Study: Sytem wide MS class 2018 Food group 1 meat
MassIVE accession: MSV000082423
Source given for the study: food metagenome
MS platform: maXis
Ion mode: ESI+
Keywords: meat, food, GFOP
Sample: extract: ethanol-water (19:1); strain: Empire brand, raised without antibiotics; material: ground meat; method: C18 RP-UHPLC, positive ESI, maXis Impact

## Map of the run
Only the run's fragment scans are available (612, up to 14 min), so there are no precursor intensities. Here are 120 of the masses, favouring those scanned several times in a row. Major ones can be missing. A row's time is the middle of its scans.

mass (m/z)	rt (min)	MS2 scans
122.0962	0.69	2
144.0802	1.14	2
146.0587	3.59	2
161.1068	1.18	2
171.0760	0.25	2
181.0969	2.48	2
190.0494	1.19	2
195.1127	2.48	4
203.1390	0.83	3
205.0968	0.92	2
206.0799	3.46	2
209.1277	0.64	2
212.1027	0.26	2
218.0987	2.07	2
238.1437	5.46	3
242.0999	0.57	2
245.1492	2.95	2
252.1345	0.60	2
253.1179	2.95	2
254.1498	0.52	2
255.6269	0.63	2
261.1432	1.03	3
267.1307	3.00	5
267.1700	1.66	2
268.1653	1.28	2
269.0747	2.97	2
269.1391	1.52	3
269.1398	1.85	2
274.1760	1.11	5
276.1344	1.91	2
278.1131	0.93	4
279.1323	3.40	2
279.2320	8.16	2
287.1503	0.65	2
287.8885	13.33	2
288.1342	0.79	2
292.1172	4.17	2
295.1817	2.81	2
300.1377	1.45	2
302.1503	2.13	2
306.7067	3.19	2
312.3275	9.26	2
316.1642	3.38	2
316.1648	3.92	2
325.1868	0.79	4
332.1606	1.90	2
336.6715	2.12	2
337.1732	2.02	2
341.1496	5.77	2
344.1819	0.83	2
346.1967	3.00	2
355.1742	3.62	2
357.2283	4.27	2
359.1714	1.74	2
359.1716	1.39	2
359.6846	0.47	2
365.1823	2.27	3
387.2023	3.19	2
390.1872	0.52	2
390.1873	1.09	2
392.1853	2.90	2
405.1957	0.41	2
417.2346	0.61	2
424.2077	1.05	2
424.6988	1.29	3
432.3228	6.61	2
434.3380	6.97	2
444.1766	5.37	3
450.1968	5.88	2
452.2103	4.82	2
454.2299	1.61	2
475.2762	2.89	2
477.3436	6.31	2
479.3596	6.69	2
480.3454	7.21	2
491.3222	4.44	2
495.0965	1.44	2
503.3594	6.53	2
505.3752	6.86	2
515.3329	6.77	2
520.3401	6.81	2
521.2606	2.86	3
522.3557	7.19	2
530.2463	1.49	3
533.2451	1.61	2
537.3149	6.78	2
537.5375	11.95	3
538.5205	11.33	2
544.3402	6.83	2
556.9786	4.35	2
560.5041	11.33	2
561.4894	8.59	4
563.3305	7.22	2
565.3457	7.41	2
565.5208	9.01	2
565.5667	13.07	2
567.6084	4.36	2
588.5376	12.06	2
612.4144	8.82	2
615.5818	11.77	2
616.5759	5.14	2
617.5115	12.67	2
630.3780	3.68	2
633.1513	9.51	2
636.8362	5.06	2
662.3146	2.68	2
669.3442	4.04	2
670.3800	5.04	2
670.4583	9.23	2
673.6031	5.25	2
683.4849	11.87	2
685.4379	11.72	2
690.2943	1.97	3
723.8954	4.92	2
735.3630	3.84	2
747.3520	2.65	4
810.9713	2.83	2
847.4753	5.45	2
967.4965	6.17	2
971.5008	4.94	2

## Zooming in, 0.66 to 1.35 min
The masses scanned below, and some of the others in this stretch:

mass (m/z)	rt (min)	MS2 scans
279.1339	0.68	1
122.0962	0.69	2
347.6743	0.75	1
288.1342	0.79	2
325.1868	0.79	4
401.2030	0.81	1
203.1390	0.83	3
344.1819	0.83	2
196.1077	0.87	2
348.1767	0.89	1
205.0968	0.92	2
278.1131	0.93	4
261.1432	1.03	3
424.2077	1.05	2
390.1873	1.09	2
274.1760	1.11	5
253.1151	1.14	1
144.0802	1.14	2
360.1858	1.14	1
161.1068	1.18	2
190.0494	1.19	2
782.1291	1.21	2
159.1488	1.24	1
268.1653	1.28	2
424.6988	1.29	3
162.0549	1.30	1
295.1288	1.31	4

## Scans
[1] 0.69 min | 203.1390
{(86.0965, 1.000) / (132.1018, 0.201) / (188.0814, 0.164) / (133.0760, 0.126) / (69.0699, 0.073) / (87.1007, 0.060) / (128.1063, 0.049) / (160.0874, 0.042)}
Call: [M+H]+ of C9H18N2O3; a weak lead is Ala-Leu, CC(C)CC(NC(=O)C(C)N)C(=O)O or something close to it. Likely class: Carboxylic acids and derivatives.
Peak assignments:
133.0760 = C8H9N2+
132.1018 = C6H14NO2+ loss of C3H5NO
128.1063 = C7H14NO+ loss of C2H5NO2
86.0965 = C5H12N+
69.0699 = C5H9+

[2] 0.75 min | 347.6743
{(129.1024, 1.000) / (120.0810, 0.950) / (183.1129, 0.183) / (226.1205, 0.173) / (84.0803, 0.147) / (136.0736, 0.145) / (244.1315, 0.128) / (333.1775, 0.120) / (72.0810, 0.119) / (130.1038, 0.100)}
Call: Fragments with one fitting formula: 129.1024 C6H13N2O+, 120.0810 C8H10N+, 84.0803 C5H10N+, 72.0810 C4H10N+. No formula scored well. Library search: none.

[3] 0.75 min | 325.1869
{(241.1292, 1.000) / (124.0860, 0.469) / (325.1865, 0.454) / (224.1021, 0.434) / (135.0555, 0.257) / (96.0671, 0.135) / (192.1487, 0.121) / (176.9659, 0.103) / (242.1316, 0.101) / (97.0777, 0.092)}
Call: Likely formula C15H24N4O4 ([M+H]+, ion C15H25N4O4+).
Peak assignments:
325.1865 = precursor
241.1292 = C10H17N4O3+ loss of C5H8O
224.1021 = C10H14N3O3+
192.1487 = C11H18N3+
135.0555 = C7H7N2O+
124.0860 = C6H10N3+

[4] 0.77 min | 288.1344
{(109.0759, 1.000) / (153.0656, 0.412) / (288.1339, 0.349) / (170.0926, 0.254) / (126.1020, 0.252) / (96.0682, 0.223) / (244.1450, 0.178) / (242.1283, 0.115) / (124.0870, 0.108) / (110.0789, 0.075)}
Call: The ion is C15H18N3O3+. Likely class: Carboxylic acids and derivatives.
Peak assignments:
288.1339 = precursor
244.1450 = C14H18N3O+ loss of CO2
242.1283 = C14H16N3O+ loss of CH2O2
170.0926 = C7H12N3O2+
153.0656 = C7H9N2O2+
126.1020 = C6H12N3+
124.0870 = C6H10N3+
109.0759 = C6H9N2+

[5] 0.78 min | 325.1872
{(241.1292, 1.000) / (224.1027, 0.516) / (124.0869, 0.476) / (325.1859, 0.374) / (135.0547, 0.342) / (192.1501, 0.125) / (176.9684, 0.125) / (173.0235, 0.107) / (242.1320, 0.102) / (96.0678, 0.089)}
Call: Likely formula C15H24N4O4 ([M+H]+, ion C15H25N4O4+).
Peak assignments:
325.1859 = precursor
241.1292 = C10H17N4O3+ loss of C5H8O
224.1027 = C10H14N3O3+
192.1501 = C11H18N3+
135.0547 = C7H7N2O+
124.0869 = C6H10N3+

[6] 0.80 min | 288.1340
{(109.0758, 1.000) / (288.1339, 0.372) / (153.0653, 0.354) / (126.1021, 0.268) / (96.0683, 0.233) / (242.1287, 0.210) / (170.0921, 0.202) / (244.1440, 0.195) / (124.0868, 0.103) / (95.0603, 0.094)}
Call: The ion is C15H18N3O3+.
Peak assignments:
288.1339 = precursor
244.1440 = C14H18N3O+ loss of CO2
242.1287 = C14H16N3O+ loss of CH2O2
170.0921 = C7H12N3O2+
153.0653 = C7H9N2O2+
126.1021 = C6H12N3+
124.0868 = C6H10N3+
109.0758 = C6H9N2+
95.0603 = C5H7N2+

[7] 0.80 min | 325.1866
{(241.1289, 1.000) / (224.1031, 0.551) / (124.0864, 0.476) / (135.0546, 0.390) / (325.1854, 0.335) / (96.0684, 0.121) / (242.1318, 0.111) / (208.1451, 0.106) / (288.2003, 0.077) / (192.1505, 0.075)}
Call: Likely formula C15H24N4O4 ([M+H]+, ion C15H25N4O4+).
Peak assignments:
325.1854 = precursor
241.1289 = C10H17N4O3+ loss of C5H8O
224.1031 = C10H14N3O3+
208.1451 = C11H18N3O+
135.0546 = C7H7N2O+
124.0864 = C6H10N3+

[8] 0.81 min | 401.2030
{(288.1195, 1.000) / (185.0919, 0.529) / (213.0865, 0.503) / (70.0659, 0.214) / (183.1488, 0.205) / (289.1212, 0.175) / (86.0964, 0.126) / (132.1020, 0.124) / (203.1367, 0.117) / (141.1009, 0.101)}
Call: Likely formula C17H28N4O7 ([M+H]+, ion C17H29N4O7+).
Peak assignments:
288.1195 = C11H18N3O6+
213.0865 = C9H13N2O4+
185.0919 = C8H13N2O3+
183.1488 = C10H19N2O+
132.1020 = C6H14NO2+
86.0964 = C5H12N+
70.0659 = C4H8N+

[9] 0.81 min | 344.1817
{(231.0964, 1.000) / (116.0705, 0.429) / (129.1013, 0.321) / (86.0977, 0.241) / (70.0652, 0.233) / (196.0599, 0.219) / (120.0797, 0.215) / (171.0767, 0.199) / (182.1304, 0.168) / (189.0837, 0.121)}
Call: Likely formula C15H25N3O6 ([M+H]+, ion C15H26N3O6+).
Structure candidates for C15H25N3O6 [M+H]+, most likely first:
Leu-Asp-Pro, CC(C)CC(N)C(=O)NC(CC(=O)O)C(=O)N1CCCC1C(=O)O (0.18)
Ile-Asp-Pro, CCC(C)C(N)C(=O)NC(CC(=O)O)C(=O)N1CCCC1C(=O)O (0.15)
Ile-Pro-Asp, CCC(C)C(N)C(=O)N1CCCC1C(=O)NC(CC(=O)O)C(=O)O (0.13)
Asp-Leu-Pro, CC(C)CC(NC(=O)C(N)CC(=O)O)C(=O)N1CCCC1C(=O)O (0.04)
Asp-Ile-Pro, CCC(C)C(NC(=O)C(N)CC(=O)O)C(=O)N1CCCC1C(=O)O (0.04)
other (0.46)
Peak assignments:
231.0964 = C9H15N2O5+
196.0599 = C9H10NO4+
171.0767 = C7H11N2O3+
129.1013 = C6H13N2O+
120.0797 = C8H10N+
116.0705 = C5H10NO2+
70.0652 = C4H8N+

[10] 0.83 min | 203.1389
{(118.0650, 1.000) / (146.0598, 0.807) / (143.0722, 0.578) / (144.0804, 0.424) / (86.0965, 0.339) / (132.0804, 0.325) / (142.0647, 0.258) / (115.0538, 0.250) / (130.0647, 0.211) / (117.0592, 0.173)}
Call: [M+H]+ of C9H18N2O3; a weak lead is Ala-Leu, CC(C)CC(NC(=O)C(C)N)C(=O)O or something close to it. Some main peaks are unassigned, so the spectrum may be mixed.

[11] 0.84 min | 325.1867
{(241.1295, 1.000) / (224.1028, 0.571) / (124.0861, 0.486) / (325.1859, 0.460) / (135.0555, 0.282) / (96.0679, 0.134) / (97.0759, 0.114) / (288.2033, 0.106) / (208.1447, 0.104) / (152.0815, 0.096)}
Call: Likely formula C15H24N4O4 ([M+H]+, ion C15H25N4O4+).
Peak assignments:
325.1859 = precursor
241.1295 = C10H17N4O3+ loss of C5H8O
224.1028 = C10H14N3O3+
208.1447 = C11H18N3O+
152.0815 = C7H10N3O+
135.0555 = C7H7N2O+
124.0861 = C6H10N3+
97.0759 = C5H9N2+

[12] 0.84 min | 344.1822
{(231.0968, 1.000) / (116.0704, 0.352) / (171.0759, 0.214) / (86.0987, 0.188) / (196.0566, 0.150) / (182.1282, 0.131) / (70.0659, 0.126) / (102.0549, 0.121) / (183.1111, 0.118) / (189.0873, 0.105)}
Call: Likely formula C15H25N3O6 ([M+H]+, ion C15H26N3O6+).
Structure candidates for C15H25N3O6 [M+H]+, most likely first:
Ile-Asp-Pro, CCC(C)C(N)C(=O)NC(CC(=O)O)C(=O)N1CCCC1C(=O)O (0.23)
Leu-Asp-Pro, CC(C)CC(N)C(=O)NC(CC(=O)O)C(=O)N1CCCC1C(=O)O (0.19)
Ile-Pro-Asp, CCC(C)C(N)C(=O)N1CCCC1C(=O)NC(CC(=O)O)C(=O)O (0.16)
other (0.42)
Peak assignments:
231.0968 = C9H15N2O5+
196.0566 = C4H10N3O6+
189.0873 = C7H13N2O4+
182.1282 = C9H16N3O+
171.0759 = C7H11N2O3+
116.0704 = C5H10NO2+
102.0549 = C4H8NO2+
70.0659 = C4H8N+

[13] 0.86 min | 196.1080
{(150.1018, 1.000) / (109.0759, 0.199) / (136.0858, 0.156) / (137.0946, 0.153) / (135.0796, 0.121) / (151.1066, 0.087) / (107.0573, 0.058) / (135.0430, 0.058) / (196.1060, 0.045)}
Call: Likely formula C9H13N3O2 ([M+H]+, ion C9H14N3O2+). Likely class: Carboxylic acids and derivatives.
Peak assignments:
196.1060 = precursor
150.1018 = C8H12N3+ loss of CH2O2
137.0946 = C7H11N3+•
136.0858 = C7H10N3+ loss of C2H4O2
135.0430 = C8H7O2+ loss of CH7N3
109.0759 = C6H9N2+ loss of C3H5NO2

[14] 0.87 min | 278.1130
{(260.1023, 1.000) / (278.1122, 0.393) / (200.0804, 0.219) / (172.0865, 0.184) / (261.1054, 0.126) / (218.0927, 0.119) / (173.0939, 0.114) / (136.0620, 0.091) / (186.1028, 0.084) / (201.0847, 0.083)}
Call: Likely formula C13H15N3O4 ([M+H]+, ion C13H16N3O4+). A better scan would help confirm this.
Peak assignments:
278.1122 = precursor
260.1023 = C13H14N3O3+ loss of H2O
218.0927 = C11H12N3O2+ loss of C2H4O2
200.0804 = C11H10N3O+ loss of C2H6O3
186.1028 = C11H12N3+ loss of C2H4O4
173.0939 = C10H11N3+•
172.0865 = C10H10N3+

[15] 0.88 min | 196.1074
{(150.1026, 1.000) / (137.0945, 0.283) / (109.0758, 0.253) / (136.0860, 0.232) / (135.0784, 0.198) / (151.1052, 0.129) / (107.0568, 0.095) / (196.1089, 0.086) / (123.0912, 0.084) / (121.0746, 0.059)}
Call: Likely formula C9H13N3O2 ([M+H]+, ion C9H14N3O2+).
Peak assignments:
196.1089 = precursor
150.1026 = C8H12N3+ loss of CH2O2
137.0945 = C7H11N3+•
136.0860 = C7H10N3+ loss of C2H4O2
135.0784 = C7H9N3+•
123.0912 = C7H11N2+ loss of C2H3NO2
109.0758 = C6H9N2+ loss of C3H5NO2

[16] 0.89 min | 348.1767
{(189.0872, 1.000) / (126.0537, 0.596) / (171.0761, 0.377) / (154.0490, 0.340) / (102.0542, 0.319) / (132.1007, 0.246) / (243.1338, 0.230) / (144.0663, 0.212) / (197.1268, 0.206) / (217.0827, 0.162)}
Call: Likely formula C14H25N3O7 ([M+H]+, ion C14H26N3O7+).
Structure candidates for C14H25N3O7 [M+H]+, most likely first:
Ser-Glu-Leu, CC(C)CC(NC(=O)C(CCC(=O)O)NC(=O)C(N)CO)C(=O)O (0.12)
Ser-Glu-Ile, CCC(C)C(NC(=O)C(CCC(=O)O)NC(=O)C(N)CO)C(=O)O (0.10)
other (0.78)
Peak assignments:
243.1338 = C11H19N2O4+
217.0827 = C8H13N2O5+
189.0872 = C7H13N2O4+
171.0761 = C7H11N2O3+
154.0490 = C7H8NO3+
144.0663 = C6H10NO3+
102.0542 = C4H8NO2+

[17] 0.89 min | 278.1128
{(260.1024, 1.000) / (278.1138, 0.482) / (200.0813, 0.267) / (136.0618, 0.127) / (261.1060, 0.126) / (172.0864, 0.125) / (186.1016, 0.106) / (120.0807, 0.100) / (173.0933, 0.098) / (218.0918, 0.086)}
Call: Likely formula C13H15N3O4 ([M+H]+, ion C13H16N3O4+). A better scan would help confirm this.
Peak assignments:
278.1138 = precursor
260.1024 = C13H14N3O3+ loss of H2O
218.0918 = C11H12N3O2+ loss of C2H4O2
200.0813 = C11H10N3O+ loss of C2H6O3
186.1016 = C11H12N3+ loss of C2H4O4
172.0864 = C10H10N3+
120.0807 = C8H10N+

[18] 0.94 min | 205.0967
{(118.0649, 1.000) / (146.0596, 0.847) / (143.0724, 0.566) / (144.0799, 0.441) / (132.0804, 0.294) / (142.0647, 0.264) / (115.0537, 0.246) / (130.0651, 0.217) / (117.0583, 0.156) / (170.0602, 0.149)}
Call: Neutral formula C11H12N2O2 ([M+H]+); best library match Tryptophan, SMILES NC(Cc1c[nH]c2ccccc12)C(=O)O.
Peak assignments:
170.0602 = C11H8NO+ loss of H2O + NH3
146.0596 = C9H8NO+ loss of C2H5NO
144.0799 = C10H10N+ loss of CH3NO2
143.0724 = C10H9N+•
142.0647 = C10H8N+ loss of CH5NO2
132.0804 = C9H10N+ (*Cc1c[nH]c2ccccc12)
130.0651 = C9H8N+ indolylmethyl (quinolinium)
118.0649 = C8H8N+ (*c1c[nH]c2ccccc12)
115.0537 = C9H7+ loss of C2H6N2O2

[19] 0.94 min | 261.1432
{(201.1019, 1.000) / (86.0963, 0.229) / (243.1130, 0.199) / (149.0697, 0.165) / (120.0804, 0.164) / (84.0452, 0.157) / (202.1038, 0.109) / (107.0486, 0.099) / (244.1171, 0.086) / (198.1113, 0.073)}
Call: Best ion formula, uncertain: C11H21N2O5+. This spectrum alone may not be enough to confirm it. Some main peaks are unassigned, so the spectrum may be mixed.

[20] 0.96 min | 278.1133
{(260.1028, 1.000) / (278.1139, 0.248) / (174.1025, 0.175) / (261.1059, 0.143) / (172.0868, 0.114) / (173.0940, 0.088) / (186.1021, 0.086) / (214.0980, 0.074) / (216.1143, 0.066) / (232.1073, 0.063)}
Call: Likely formula C13H15N3O4 ([M+H]+, ion C13H16N3O4+).
Peak assignments:
278.1139 = precursor
260.1028 = C13H14N3O3+ loss of H2O
232.1073 = C12H14N3O2+ loss of CH2O2
214.0980 = C12H12N3O+ loss of CH2O2 + H2O
186.1021 = C11H12N3+ loss of C2H4O4
174.1025 = C10H12N3+
172.0868 = C10H10N3+

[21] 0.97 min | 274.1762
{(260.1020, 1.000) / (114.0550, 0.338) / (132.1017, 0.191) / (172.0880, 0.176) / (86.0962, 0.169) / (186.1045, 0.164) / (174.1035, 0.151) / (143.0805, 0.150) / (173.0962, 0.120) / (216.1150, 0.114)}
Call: Best ion formula, uncertain: C12H24N3O4+. A better scan would help confirm this.

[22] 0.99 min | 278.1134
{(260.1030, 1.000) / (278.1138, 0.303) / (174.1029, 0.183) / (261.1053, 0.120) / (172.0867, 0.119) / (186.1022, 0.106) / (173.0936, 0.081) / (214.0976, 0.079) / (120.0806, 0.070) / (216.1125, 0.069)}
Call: Likely formula C13H15N3O4 ([M+H]+, ion C13H16N3O4+).
Peak assignments:
278.1138 = precursor
260.1030 = C13H14N3O3+ loss of H2O
216.1125 = C12H14N3O+ loss of CH2O3
214.0976 = C12H12N3O+ loss of CH2O2 + H2O
186.1022 = C11H12N3+ loss of C2H4O4
174.1029 = C10H12N3+
172.0867 = C10H10N3+
120.0806 = C8H10N+

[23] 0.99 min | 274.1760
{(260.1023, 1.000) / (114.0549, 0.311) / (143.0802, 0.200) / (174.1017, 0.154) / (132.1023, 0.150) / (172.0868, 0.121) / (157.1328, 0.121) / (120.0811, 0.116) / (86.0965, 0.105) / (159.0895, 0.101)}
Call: Best ion formula, uncertain: C12H24N3O4+. A better scan would help confirm this.

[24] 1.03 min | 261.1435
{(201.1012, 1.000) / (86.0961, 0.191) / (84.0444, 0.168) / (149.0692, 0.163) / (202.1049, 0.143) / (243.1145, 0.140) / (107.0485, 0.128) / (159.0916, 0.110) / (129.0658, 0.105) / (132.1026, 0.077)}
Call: Best ion formula, uncertain: C11H21N2O5+. This spectrum alone may not be enough to confirm it.

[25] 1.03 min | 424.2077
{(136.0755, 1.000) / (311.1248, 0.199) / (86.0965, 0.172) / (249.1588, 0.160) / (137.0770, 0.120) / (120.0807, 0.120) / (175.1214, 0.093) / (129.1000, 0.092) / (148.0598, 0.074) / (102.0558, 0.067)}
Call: Fragments with one fitting formula: 120.0807 C8H10N+, 102.0558 C4H8NO2+, 86.0965 C5H12N+. No formula scored well. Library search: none.

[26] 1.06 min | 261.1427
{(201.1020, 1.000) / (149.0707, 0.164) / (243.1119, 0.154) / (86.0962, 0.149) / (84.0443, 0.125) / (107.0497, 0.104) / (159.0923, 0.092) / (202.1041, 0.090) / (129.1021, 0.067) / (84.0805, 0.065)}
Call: Best ion formula, uncertain: C11H21N2O5+. This spectrum alone may not be enough to confirm it. Some main peaks are unassigned, so the spectrum may be mixed.

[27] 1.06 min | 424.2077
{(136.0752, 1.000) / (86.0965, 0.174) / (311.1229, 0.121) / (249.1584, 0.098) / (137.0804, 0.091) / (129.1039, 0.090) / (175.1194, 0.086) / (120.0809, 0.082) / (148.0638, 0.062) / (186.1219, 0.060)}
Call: Likely formula C20H29N3O7 ([M+H]+, ion C20H30N3O7+).
Structure candidates for C20H29N3O7 [M+H]+, most likely first:
Tyr-Leu-Glu, CC(C)CC(NC(=O)C(N)Cc1ccc(O)cc1)C(=O)NC(CCC(=O)O)C(=O)O (0.49)
Tyr-Ile-Glu, CCC(C)C(NC(=O)C(N)Cc1ccc(O)cc1)C(=O)NC(CCC(=O)O)C(=O)O (0.05)
Tyr-Glu-Leu, CC(C)CC(NC(=O)C(CCC(=O)O)NC(=O)C(N)Cc1ccc(O)cc1)C(=O)O (0.03)
other (0.43)
Peak assignments:
311.1229 = C14H19N2O6+
249.1584 = C14H21N2O2+
136.0752 = C8H10NO+
120.0809 = C8H10N+
86.0965 = C5H12N+

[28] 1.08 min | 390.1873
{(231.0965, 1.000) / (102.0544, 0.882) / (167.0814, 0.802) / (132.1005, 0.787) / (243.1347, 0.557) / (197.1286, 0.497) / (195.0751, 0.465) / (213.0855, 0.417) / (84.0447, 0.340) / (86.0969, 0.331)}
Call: [M+H]+ of C16H27N3O8; a weak lead is Glu-Glu-Ile, CCC(C)C(NC(=O)C(CCC(=O)O)NC(=O)C(N)CCC(=O)O)C(=O)O or something close to it.
Peak assignments:
243.1347 = C11H19N2O4+
231.0965 = C9H15N2O5+
213.0855 = C9H13N2O4+
197.1286 = C10H17N2O2+
195.0751 = C9H11N2O3+
167.0814 = C8H11N2O2+
102.0544 = C4H8NO2+
86.0969 = C5H12N+
84.0447 = C4H6NO+

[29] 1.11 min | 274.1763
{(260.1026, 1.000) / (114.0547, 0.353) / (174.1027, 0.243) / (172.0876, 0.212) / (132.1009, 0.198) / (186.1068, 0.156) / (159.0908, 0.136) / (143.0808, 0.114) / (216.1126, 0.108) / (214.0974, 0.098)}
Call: Best ion formula, uncertain: C12H24N3O4+. A better scan would help confirm this.

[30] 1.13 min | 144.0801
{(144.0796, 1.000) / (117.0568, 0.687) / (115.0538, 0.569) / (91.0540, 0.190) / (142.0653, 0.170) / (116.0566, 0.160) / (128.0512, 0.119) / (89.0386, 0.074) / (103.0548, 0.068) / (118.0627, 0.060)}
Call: The ion is C10H10N+. Likely class: Indoles and derivatives.
Peak assignments:
144.0796 = precursor
117.0568 = C8H7N+•
115.0538 = C9H7+ loss of CH3N
103.0548 = C8H7+ loss of C2H3N
91.0540 = C7H7+ loss of C3H3N
89.0386 = C7H5+ loss of C3H5N

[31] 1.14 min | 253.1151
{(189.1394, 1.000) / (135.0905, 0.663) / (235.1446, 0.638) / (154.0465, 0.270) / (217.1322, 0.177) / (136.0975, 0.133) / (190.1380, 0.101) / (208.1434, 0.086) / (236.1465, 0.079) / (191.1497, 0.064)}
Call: Fragments with one fitting formula: 136.0975 C5H14NO3+. No formula scored well. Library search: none.

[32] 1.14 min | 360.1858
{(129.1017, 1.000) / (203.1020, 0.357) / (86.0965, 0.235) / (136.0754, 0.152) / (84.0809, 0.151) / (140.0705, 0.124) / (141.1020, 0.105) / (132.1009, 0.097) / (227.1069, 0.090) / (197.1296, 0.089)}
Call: Fragments with one fitting formula: 86.0965 C5H12N+, 84.0809 C5H10N+. No formula scored well. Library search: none.

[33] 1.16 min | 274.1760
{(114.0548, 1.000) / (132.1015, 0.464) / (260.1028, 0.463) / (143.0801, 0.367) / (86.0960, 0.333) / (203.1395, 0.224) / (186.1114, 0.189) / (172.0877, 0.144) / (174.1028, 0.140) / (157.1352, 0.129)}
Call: Likely formula C12H23N3O4 ([M+H]+, ion C12H24N3O4+).
Peak assignments:
203.1395 = C9H19N2O3+ loss of C3H5NO
186.1114 = C9H16NO3+ loss of C3H8N2O
174.1028 = C10H12N3+
172.0877 = C10H10N3+
132.1015 = C6H14NO2+
114.0548 = C5H8NO2+
86.0960 = C5H12N+

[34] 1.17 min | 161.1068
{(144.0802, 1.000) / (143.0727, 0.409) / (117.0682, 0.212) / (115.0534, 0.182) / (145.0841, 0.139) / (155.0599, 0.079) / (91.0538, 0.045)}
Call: [M+H]+ of C10H12N2, probably Tryptamine, NCCc1c[nH]c2ccccc12.
Structure candidates for C10H12N2 [M+H]+, most likely first:
Tryptamine, NCCc1c[nH]c2ccccc12 (0.83)
other (0.17)
Peak assignments:
144.0802 = C10H10N+ loss of NH3
143.0727 = C10H9N+•
115.0534 = C9H7+ loss of CH6N2
91.0538 = C7H7+ loss of C3H6N2

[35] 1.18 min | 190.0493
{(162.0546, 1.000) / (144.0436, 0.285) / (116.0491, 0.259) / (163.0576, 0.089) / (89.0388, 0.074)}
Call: [M+H]+ of Kynurenic acid (C10H7NO3); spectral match. O=C(O)c1cc(O)c2ccccc2n1 Ambiguous: 1-oxo-1,2-dihydroisoquinoline-3-carboxylic acid (O=C(O)c1cc2ccccc2c(=O)[nH]1) fits too.
Peak assignments:
162.0546 = C9H8NO2+ loss of CO
144.0436 = C9H6NO+ loss of CH2O2
116.0491 = C8H6N+ loss of C2H2O3
89.0388 = C7H5+

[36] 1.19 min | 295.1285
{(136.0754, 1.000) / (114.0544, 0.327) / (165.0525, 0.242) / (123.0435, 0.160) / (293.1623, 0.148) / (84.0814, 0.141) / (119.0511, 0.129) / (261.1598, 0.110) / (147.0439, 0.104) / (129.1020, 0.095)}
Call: Likely formula C14H18N2O5 ([M+H]+, ion C14H19N2O5+). Likely class: Carboxylic acids and derivatives.
Structure candidates for C14H18N2O5 [M+H]+, most likely first:
CC(=O)NCCC(=O)NC(Cc1ccc(O)cc1)C(=O)O (0.40)
CC(=O)NC(C)C(=O)NC(Cc1ccc(O)cc1)C(=O)O (0.15)
YHP dipeptide, NC(Cc1ccc(O)cc1)C(=O)N1CC(O)CC1C(=O)O (0.04)
other (0.41)
Peak assignments:
147.0439 = C9H7O2+
136.0754 = C8H10NO+
129.1020 = C6H13N2O+
123.0435 = C7H7O2+
114.0544 = C5H8NO2+
84.0814 = C5H10N+

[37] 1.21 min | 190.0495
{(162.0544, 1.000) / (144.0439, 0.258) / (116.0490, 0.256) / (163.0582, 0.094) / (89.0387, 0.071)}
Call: Neutral formula C10H7NO3 ([M+H]+); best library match Kynurenic acid, SMILES O=C(O)c1cc(O)c2ccccc2n1.
Peak assignments:
162.0544 = C9H8NO2+ loss of CO
144.0439 = C9H6NO+ loss of CH2O2
116.0490 = C8H6N+ loss of C2H2O3
89.0387 = C7H5+

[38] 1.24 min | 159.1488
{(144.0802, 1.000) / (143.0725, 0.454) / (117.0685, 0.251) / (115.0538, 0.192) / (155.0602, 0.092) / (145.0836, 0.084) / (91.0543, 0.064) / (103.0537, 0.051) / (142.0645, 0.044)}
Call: No formula scored well. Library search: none.

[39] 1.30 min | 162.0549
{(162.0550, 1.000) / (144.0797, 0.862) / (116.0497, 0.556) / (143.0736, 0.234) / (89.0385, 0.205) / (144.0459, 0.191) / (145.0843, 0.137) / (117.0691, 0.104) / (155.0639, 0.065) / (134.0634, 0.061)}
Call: Likely formula C9H7NO2 ([M+H]+, ion C9H8NO2+).

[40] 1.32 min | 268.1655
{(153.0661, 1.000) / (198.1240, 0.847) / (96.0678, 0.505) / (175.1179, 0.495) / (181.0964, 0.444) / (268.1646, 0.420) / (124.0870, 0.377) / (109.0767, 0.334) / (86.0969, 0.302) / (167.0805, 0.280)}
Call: Likely formula C13H21N3O3 ([M+H]+, ion C13H22N3O3+).
Structure candidates for C13H21N3O3 [M+H]+, most likely first:
CCCCCC(=O)NC(Cc1cncn1C)C(=O)O (in silico) (0.19)
other (0.81)
Peak assignments:
268.1646 = precursor
198.1240 = C9H16N3O2+ loss of C4H6O
181.0964 = C9H13N2O2+ loss of C4H9NO
167.0805 = C8H11N2O2+
153.0661 = C7H9N2O2+
124.0870 = C6H10N3+
109.0767 = C6H9N2+
86.0969 = C5H12N+

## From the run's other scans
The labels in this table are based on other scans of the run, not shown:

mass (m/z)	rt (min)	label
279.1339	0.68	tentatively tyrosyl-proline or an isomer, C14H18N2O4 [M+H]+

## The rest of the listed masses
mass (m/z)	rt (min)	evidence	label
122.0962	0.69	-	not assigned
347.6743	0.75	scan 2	not assigned
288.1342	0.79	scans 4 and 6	C15H18N3O3+
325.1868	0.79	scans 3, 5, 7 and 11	probably C15H24N4O4 [M+H]+
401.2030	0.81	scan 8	probably C17H28N4O7 [M+H]+
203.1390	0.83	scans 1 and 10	tentatively Ala-Leu or an isomer, C9H18N2O3 [M+H]+
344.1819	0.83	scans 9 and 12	probably C15H25N3O6 [M+H]+
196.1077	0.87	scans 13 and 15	probably C9H13N3O2 [M+H]+
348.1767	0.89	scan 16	probably C14H25N3O7 [M+H]+
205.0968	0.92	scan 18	putatively Tryptophan, C11H12N2O2 [M+H]+
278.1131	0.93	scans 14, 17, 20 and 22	probably C13H15N3O4 [M+H]+
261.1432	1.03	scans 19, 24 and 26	tentatively C11H21N2O5+ (the spectrum may be mixed)
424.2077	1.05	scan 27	probably C20H29N3O7 [M+H]+
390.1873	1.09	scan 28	tentatively Glu-Glu-Ile or an isomer, C16H27N3O8 [M+H]+
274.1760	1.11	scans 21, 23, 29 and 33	probably C12H23N3O4 [M+H]+
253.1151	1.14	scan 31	not assigned
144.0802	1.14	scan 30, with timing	probably [M+H-NH3]+ of the molecule that gives 161.1068 (likely Tryptamine)
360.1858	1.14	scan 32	not assigned
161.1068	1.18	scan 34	likely Tryptamine, C10H12N2 [M+H]+
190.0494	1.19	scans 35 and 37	putatively Kynurenic acid or an isomer, C10H7NO3 [M+H]+
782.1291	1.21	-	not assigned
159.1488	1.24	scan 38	not assigned
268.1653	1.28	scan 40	probably C13H21N3O3 [M+H]+
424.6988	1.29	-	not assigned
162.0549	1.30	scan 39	probably C9H7NO2 [M+H]+
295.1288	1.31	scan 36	probably C14H18N2O5 [M+H]+

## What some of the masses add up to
- At 1.18 min, 2 masses probably come from one molecule, likely Tryptamine (C10H12N2): 161.1068 [M+H]+ and 144.0802 [M+H-NH3]+.